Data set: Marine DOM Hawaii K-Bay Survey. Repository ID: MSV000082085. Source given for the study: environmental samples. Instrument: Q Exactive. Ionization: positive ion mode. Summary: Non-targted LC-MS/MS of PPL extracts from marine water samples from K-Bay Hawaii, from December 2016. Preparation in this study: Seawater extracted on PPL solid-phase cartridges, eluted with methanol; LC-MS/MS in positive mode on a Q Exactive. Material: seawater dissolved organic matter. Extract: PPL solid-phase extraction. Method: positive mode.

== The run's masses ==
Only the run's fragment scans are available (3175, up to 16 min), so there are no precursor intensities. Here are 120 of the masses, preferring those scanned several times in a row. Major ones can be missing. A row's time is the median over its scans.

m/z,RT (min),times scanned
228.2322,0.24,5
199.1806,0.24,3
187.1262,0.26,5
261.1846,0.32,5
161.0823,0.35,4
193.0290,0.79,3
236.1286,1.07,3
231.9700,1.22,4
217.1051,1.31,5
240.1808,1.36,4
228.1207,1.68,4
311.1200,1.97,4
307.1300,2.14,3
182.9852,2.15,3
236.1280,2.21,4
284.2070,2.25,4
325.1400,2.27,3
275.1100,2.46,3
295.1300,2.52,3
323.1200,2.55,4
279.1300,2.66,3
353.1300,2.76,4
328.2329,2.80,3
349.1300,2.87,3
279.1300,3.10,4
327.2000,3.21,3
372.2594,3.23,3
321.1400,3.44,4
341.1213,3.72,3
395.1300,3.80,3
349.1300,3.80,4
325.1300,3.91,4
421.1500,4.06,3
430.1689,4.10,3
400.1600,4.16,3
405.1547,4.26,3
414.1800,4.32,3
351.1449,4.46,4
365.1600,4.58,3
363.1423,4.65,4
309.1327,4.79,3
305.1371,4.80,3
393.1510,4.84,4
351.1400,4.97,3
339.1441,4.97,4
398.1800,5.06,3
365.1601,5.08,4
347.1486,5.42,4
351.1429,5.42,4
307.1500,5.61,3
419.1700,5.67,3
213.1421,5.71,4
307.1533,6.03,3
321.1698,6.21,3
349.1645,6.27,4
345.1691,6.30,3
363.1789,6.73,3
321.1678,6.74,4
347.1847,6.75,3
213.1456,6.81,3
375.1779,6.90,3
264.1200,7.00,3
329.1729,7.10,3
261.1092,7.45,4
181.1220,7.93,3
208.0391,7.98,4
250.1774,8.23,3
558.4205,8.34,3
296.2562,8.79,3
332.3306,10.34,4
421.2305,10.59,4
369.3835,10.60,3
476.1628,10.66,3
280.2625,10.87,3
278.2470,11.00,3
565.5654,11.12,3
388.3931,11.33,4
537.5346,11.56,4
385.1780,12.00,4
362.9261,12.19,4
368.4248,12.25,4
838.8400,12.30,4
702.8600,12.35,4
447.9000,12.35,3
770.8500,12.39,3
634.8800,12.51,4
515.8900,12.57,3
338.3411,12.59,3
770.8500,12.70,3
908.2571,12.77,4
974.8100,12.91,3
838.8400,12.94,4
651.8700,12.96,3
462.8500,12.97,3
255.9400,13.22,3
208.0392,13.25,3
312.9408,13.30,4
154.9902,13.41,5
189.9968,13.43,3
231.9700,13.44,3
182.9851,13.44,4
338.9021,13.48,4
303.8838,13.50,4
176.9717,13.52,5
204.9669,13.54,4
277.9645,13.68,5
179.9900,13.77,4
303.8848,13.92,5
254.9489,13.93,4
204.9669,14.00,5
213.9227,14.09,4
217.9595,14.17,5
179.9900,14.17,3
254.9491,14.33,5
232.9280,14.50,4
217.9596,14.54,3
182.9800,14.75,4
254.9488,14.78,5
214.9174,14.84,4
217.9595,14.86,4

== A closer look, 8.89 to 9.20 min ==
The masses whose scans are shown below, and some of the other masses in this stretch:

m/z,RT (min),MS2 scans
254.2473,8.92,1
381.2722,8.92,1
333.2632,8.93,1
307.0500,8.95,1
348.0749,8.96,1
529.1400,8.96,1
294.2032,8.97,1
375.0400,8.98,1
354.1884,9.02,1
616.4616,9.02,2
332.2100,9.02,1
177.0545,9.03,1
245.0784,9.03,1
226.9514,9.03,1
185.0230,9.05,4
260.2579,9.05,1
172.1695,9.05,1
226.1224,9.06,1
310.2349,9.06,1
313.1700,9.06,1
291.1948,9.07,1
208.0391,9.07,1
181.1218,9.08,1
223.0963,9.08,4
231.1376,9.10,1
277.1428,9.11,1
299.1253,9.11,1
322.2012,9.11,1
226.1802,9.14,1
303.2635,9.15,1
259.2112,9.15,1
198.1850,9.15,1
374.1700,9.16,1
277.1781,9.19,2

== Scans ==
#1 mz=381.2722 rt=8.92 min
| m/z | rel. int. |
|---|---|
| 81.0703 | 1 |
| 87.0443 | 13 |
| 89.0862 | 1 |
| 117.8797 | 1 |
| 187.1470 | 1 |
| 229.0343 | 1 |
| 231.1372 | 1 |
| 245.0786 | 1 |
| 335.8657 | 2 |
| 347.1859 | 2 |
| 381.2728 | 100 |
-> Formula candidates: C21H37N2O4+, score 0.08. Fragments with one fitting formula: 87.0443 C4H7O2+, 81.0703 C6H9+.

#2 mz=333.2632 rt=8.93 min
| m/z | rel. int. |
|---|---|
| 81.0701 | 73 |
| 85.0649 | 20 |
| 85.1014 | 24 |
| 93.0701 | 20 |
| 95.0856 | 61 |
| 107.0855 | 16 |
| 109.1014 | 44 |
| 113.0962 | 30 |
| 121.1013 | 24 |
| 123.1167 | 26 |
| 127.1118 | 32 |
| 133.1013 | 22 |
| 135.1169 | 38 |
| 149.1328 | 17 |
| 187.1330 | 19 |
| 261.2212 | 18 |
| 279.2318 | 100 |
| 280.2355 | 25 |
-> Ion C18H37O5+, likely [M+H]+ of C18H36O5; structure open. Estimated probability 0.99. Class: Fatty Acyls.
Ranked candidates for C18H36O5 [M+H]+: 9,11,12-trihydroxyoctadecanoic acid, CCCCCCC(O)C(O)CC(O)CCCCCCCC(=O)O: 9%; 10,11,12-trihydroxyoctadecanoic acid, CCCCCCC(O)C(O)C(O)CCCCCCCCC(=O)O: 6%; 9,10,12-trihydroxyoctadecanoic acid, CCCCCCC(O)CC(O)C(O)CCCCCCCC(=O)O: 5%; other: 80%
Fragment ions: 279.2318 C18H31O2+; 261.2212 C18H29O+; 187.1330 C10H19O3+; 149.1328 C11H17+; 135.1169 C10H15+; 133.1013 C10H13+; 127.1118 C8H15O+; 123.1167 C9H15+; 121.1013 C9H13+; 113.0962 C7H13O+; 109.1014 C8H13+; 107.0855 C8H11+; 95.0856 C7H11+; 93.0701 C7H9+; 85.1014 C6H13+; 85.0649 C5H9O+; 81.0701 C6H9+

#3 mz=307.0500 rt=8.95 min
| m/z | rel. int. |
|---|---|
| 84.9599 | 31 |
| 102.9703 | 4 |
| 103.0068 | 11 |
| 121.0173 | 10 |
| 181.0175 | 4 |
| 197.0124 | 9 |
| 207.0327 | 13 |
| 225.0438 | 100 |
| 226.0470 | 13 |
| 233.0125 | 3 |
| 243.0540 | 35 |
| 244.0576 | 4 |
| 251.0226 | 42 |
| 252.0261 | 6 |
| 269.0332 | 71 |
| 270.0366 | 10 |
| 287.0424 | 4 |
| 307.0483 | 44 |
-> Reads as metal adduct ion. Estimated probability 0.87.

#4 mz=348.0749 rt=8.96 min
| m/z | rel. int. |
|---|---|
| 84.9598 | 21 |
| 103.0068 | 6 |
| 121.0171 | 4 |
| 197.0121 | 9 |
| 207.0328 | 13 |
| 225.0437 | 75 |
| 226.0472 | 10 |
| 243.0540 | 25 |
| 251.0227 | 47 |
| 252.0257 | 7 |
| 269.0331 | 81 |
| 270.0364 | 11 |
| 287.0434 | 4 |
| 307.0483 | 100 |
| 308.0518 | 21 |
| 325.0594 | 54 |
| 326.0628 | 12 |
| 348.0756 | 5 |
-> Reads as metal adduct ion. Estimated probability 0.64.

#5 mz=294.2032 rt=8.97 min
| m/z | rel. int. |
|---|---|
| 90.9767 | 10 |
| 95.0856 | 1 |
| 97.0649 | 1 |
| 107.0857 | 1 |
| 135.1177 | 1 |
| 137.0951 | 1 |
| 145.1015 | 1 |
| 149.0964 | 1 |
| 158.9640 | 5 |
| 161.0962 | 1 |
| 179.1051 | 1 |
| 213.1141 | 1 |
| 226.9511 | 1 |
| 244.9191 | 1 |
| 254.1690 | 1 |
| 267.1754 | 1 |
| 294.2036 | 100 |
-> Ion formula C15H29NNaO3+; adduct and structure open. Another ion of the same compound would help confirm this.

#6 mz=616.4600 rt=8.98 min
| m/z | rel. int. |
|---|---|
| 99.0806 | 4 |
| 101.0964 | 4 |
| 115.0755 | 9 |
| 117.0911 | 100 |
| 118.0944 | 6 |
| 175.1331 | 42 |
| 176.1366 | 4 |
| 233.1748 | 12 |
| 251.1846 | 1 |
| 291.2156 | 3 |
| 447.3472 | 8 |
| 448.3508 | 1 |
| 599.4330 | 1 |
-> [M+NH4]+ of C30H62O11: PPG (10), CC(O)COC(C)COC(C)COC(C)COC(C)COC(C)COC(C)COC(C)COC(C)COC(C)CO, or an isomer much like it. Estimated probability 0.94. Class: Organooxygen compounds.
Ranked candidates for C30H62O11 [M+NH4]+: PPG (10), CC(O)COC(C)COC(C)COC(C)COC(C)COC(C)COC(C)COC(C)COC(C)COC(C)CO: 48%; CC(O)COC(C)COC(C)COC(C)COC(C)COCC(C)OCC(C)OCC(C)OCC(C)OCC(C)O: 10%; other: 42%
Fragment ions: 233.1748 C12H25O4+; 175.1331 C9H19O3+; 117.0911 C6H13O2+; 115.0755 C6H11O2+

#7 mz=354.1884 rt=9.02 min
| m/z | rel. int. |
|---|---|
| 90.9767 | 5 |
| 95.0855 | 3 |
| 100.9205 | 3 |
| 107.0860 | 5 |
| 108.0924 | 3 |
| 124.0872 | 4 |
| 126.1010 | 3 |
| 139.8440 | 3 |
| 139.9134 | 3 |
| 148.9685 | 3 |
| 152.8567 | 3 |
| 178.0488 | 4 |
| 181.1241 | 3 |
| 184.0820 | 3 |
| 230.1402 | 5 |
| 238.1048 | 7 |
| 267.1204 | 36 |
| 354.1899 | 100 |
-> Ion C16H29NNaO6+, likely [M+Na]+ of C16H29NO6; structure open. This scan alone may not settle the call. Estimated probability 0.78.
Fragment ions: 354.1899 C16H29NNaO6+ precursor; 267.1204 C12H20NaO5+; 238.1048 C10H17NNaO4+; 184.0820 C5H14NO6+; 178.0488 C9H8NO3+; 107.0860 C8H11+; 95.0855 C7H11+

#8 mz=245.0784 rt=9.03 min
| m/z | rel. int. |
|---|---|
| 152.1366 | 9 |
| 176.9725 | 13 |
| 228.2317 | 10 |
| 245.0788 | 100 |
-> Ion formula probably C12H14NaO4+. This scan alone may not settle the call.

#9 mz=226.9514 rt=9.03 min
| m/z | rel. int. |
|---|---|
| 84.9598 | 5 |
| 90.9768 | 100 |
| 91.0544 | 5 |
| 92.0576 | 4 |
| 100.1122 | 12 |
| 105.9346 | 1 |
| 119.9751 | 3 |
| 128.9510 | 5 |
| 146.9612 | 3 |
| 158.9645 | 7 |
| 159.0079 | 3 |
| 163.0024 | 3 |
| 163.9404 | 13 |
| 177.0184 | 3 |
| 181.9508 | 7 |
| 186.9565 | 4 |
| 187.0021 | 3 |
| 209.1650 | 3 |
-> Reads as salt cluster ion. Estimated probability 0.80.

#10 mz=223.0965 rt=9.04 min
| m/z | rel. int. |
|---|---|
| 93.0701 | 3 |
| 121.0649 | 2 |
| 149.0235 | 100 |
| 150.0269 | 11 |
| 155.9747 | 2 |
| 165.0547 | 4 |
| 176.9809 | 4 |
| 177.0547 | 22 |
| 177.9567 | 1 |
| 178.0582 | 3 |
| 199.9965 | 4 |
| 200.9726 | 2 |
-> Best structure, with high confidence: Diethyl phthalate, CCOC(=O)c1ccccc1C(=O)OCC (C12H14O4, [M+H]+). Estimated probability 0.92. Class: Benzene and substituted derivatives.
Ranked candidates for C12H14O4 [M+H]+: Diethyl phthalate, CCOC(=O)c1ccccc1C(=O)OCC: 92%; other: 8%
Fragment ions: 177.0547 C10H9O3+; 149.0235 C8H5O3+

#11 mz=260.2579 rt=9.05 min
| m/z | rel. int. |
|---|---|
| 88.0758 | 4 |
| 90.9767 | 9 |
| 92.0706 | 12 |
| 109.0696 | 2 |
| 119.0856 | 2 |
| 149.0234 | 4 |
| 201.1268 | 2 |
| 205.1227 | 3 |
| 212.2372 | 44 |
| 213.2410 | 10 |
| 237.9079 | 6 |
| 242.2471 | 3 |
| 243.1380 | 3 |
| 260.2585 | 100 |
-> Ion formula probably C15H34NO2+. This scan alone may not settle the call. Estimated probability 0.81.
Ranked candidates for C15H30O2 [M+NH4]+: Pentadecanoic acid, CCCCCCCCCCCCCCC(=O)O: 23%; Methyl tetradecanoate, CCCCCCCCCCCCCC(=O)OC: 7%; other: 70%
Fragment ions: 260.2585 C15H34NO2+ precursor; 242.2471 C15H32NO+; 212.2372 C14H30N+; 92.0706 C3H10NO2+; 88.0758 C4H10NO+

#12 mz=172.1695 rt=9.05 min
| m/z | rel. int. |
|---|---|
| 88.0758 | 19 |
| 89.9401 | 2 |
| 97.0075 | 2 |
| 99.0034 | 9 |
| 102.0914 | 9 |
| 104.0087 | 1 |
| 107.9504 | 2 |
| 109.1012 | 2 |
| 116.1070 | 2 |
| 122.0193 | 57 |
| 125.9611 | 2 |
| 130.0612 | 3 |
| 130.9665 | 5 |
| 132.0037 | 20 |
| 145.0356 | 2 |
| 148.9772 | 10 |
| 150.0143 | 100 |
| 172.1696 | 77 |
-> Ion C10H22NO+, likely [M+H]+ of C10H21NO; structure open. Much of the strong signal is not assigned to this ion.

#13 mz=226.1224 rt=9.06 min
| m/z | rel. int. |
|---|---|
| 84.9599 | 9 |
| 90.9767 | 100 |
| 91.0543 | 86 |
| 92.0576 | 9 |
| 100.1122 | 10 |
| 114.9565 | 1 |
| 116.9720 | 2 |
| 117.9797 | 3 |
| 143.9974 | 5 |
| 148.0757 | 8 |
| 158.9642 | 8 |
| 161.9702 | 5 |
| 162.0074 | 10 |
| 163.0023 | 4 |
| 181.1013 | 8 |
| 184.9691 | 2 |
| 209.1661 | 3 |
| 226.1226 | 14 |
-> Ion formula probably C15H16NO+. Much of the strong signal is not assigned to this ion.

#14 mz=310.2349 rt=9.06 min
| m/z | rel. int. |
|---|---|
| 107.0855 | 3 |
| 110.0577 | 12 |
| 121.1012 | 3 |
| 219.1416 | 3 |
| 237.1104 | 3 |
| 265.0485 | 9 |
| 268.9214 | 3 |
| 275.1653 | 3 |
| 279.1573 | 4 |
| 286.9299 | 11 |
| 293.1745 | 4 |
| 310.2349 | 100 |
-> Ion formula probably C16H33NNaO3+. This scan alone may not settle the call.

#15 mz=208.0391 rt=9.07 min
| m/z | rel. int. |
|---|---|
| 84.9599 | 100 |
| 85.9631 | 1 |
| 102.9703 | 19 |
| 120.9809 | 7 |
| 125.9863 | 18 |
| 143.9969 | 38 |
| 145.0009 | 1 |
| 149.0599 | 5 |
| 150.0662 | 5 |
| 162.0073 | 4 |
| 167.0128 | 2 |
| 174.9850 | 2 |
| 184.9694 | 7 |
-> Probably not a sample metabolite as such: calcium adduct ion, CaC7H10N3O2+. Estimated probability 0.80.

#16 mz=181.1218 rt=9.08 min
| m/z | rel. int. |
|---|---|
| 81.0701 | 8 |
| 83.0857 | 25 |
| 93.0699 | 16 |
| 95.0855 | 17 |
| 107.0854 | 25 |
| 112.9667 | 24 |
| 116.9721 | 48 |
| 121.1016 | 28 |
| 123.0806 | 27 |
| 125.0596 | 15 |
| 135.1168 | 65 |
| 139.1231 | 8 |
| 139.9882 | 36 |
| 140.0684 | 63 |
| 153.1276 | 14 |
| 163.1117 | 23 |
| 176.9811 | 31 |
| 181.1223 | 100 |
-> Ion C11H17O2+, likely [M+H]+ of C11H16O2; structure open. Estimated probability 0.75.
Fragment ions: 181.1223 C11H17O2+ precursor; 163.1117 C11H15O+; 153.1276 C10H17O+; 135.1168 C10H15+; 125.0596 C7H9O2+; 123.0806 C8H11O+; 121.1016 C9H13+; 107.0854 C8H11+; 95.0855 C7H11+; 93.0699 C7H9+; 83.0857 C6H11+; 81.0701 C6H9+

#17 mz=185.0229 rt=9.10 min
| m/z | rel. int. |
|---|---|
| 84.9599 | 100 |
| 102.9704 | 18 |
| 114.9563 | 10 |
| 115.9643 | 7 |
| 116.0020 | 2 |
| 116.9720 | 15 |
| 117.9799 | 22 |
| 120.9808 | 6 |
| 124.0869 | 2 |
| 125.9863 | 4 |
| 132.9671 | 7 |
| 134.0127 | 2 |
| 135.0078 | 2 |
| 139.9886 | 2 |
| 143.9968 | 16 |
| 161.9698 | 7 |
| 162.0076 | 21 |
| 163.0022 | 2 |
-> Reads as inorganic or metal-containing ion. Estimated probability 0.80.

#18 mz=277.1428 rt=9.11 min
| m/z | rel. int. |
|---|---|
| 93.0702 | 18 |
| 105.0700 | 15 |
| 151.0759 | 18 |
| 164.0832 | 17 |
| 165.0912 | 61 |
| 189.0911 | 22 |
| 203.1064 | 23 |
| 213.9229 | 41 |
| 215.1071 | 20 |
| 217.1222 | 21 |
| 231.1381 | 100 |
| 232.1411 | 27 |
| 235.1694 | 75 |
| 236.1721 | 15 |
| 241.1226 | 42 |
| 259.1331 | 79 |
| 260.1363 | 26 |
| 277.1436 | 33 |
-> Ion formula probably C16H21O4+. Estimated probability 0.79.
Fragment ions: 277.1436 C16H21O4+ precursor; 259.1331 C16H19O3+; 241.1226 C16H17O2+; 231.1381 C15H19O2+; 217.1222 C14H17O2+; 215.1071 C14H15O2+; 203.1064 C13H15O2+; 189.0911 C12H13O2+; 165.0912 C10H13O2+; 164.0832 C10H12O2+•; 151.0759 C9H11O2+; 105.0700 C8H9+; 93.0702 C7H9+

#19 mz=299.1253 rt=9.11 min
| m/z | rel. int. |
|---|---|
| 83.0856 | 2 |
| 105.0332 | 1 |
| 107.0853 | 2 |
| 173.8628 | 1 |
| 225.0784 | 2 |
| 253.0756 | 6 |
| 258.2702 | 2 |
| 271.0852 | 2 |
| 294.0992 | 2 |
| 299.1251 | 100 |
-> Ion formula probably C16H20NaO4+. Another ion of the same compound would help confirm this.

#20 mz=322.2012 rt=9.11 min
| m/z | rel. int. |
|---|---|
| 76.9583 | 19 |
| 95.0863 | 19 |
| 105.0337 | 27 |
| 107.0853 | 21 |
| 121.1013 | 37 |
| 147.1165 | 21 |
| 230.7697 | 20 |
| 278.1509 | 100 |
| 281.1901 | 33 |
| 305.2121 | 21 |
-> Ion formula probably C18H28NO4+. Estimated probability 0.81.
Fragment ions: 278.1509 C16H22O4+•; 147.1165 C11H15+; 121.1013 C9H13+; 107.0853 C8H11+; 105.0337 C7H5O+; 95.0863 C7H11+

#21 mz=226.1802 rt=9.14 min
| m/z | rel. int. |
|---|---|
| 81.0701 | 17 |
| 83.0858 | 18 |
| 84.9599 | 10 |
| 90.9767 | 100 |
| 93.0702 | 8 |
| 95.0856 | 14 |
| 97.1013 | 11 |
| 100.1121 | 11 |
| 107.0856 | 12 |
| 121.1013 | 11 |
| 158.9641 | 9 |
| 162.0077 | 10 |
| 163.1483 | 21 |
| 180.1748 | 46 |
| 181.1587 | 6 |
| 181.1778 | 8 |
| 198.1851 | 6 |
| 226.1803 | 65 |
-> Ion formula probably C13H24NO2+. Estimated probability 0.88.
Fragment ions: 226.1803 C13H24NO2+ precursor; 198.1851 C12H24NO+; 181.1587 C12H21O+; 180.1748 C12H22N+; 163.1483 C12H19+; 121.1013 C9H13+; 107.0856 C8H11+; 100.1121 C6H14N+; 97.1013 C7H13+; 95.0856 C7H11+; 93.0702 C7H9+; 83.0858 C6H11+; 81.0701 C6H9+

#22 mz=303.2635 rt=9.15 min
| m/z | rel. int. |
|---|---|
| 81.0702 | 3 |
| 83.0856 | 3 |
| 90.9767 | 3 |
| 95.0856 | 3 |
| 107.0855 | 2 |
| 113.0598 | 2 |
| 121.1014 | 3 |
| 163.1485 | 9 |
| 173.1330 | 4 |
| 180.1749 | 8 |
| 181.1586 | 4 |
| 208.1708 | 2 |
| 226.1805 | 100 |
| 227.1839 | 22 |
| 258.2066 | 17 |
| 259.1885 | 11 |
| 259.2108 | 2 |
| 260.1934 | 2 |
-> [M+NH4]+ of C16H31NO3; a weak lead is Gly-C14:0, CCCCCCCCCCCCCC(=O)NCC(=O)O or something close to it. Estimated probability 0.54.
Ranked candidates for C16H31NO3 [M+NH4]+: Gly-C14:0, CCCCCCCCCCCCCC(=O)NCC(=O)O: 9%; CC(C)NC(=O)CCCCCCCCCCCC(=O)O (in silico): 3%; other: 88%
Fragment ions: 258.2066 C14H28NO3+; 226.1805 C13H24NO2+; 163.1485 C12H19+

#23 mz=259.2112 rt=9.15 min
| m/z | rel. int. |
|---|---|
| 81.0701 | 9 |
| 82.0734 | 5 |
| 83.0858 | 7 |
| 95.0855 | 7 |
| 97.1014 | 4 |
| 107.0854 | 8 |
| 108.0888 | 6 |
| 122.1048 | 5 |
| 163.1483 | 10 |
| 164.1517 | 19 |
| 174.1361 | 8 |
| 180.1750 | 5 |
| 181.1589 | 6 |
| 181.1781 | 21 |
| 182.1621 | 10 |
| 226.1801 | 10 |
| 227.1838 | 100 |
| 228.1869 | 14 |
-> Fragments with one fitting formula: 83.0858 C6H11+.

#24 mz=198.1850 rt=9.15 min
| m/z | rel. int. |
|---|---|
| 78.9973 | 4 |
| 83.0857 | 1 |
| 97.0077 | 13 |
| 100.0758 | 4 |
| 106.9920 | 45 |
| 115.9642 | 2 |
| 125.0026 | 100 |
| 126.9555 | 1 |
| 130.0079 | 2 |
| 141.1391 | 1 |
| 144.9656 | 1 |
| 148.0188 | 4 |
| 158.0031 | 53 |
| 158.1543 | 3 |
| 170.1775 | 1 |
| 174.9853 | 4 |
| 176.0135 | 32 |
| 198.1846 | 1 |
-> Ion formula C12H24NO+; adduct and structure open. This scan alone may not settle the call. Much of the strong signal is not assigned to this ion.

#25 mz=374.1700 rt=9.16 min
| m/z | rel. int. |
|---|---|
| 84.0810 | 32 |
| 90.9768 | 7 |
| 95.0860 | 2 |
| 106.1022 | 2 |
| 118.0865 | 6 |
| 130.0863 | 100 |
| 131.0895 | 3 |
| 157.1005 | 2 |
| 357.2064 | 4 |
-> Formula candidates: C19H24N3O5+, score 0.53. Top candidate: [M+H]+ of C19H23N3O5. Assuming C19H24N3O5+: peaks explained: 130.0863 C6H12NO2+, 118.0865 C5H12NO2+, 84.0810 C5H10N+.

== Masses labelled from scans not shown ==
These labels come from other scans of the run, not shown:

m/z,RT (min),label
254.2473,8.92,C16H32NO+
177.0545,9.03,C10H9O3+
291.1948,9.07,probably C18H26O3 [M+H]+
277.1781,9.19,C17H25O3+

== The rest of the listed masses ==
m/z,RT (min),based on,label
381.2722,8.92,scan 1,no label
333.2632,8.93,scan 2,probably C18H36O5 [M+H]+
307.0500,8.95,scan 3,probably a metal adduct ion
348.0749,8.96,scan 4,probably a metal adduct ion
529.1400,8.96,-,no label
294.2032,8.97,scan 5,probably C15H29NNaO3+
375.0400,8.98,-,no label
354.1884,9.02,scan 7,probably C16H29NO6 [M+Na]+
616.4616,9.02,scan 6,"PPG (10) or an isomer, C30H62O11 [M+NH4]+, usually a lab contaminant"
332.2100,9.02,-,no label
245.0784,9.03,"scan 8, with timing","probably [M+Na]+ of the molecule that gives 223.0963 (Diethyl phthalate), usually a lab contaminant"
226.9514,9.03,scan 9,probably a salt cluster ion
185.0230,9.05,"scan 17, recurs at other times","probably an inorganic or metal-containing ion (perhaps background, or a peak's tail)"
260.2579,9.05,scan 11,tentatively C15H34NO2+
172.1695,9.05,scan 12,probably C10H21NO [M+H]+ (the spectrum may be mixed)
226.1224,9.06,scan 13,tentatively C15H16NO+ (the spectrum may be mixed)
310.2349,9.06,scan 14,tentatively C16H33NNaO3+
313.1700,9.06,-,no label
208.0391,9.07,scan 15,probably a calcium adduct ion
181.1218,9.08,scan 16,probably C11H16O2 [M+H]+
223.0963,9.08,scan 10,"Diethyl phthalate, C12H14O4 [M+H]+, usually a lab contaminant"
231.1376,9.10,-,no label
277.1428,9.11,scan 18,tentatively C16H21O4+
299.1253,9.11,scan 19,tentatively C16H20NaO4+
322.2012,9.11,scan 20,tentatively C18H28NO4+
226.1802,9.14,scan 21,tentatively C13H24NO2+
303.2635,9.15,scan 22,"tentatively Gly-C14:0 or an isomer, C16H31NO3 [M+NH4]+"
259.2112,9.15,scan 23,no label
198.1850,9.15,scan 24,probably C12H24NO+ (the spectrum may be mixed)
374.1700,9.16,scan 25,no label

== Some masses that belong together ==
- At 9.08 min, 2 masses probably come from one molecule, Diethyl phthalate (C12H14O4), usually a lab contaminant: 223.0963 [M+H]+ and 245.0784 [M+Na]+.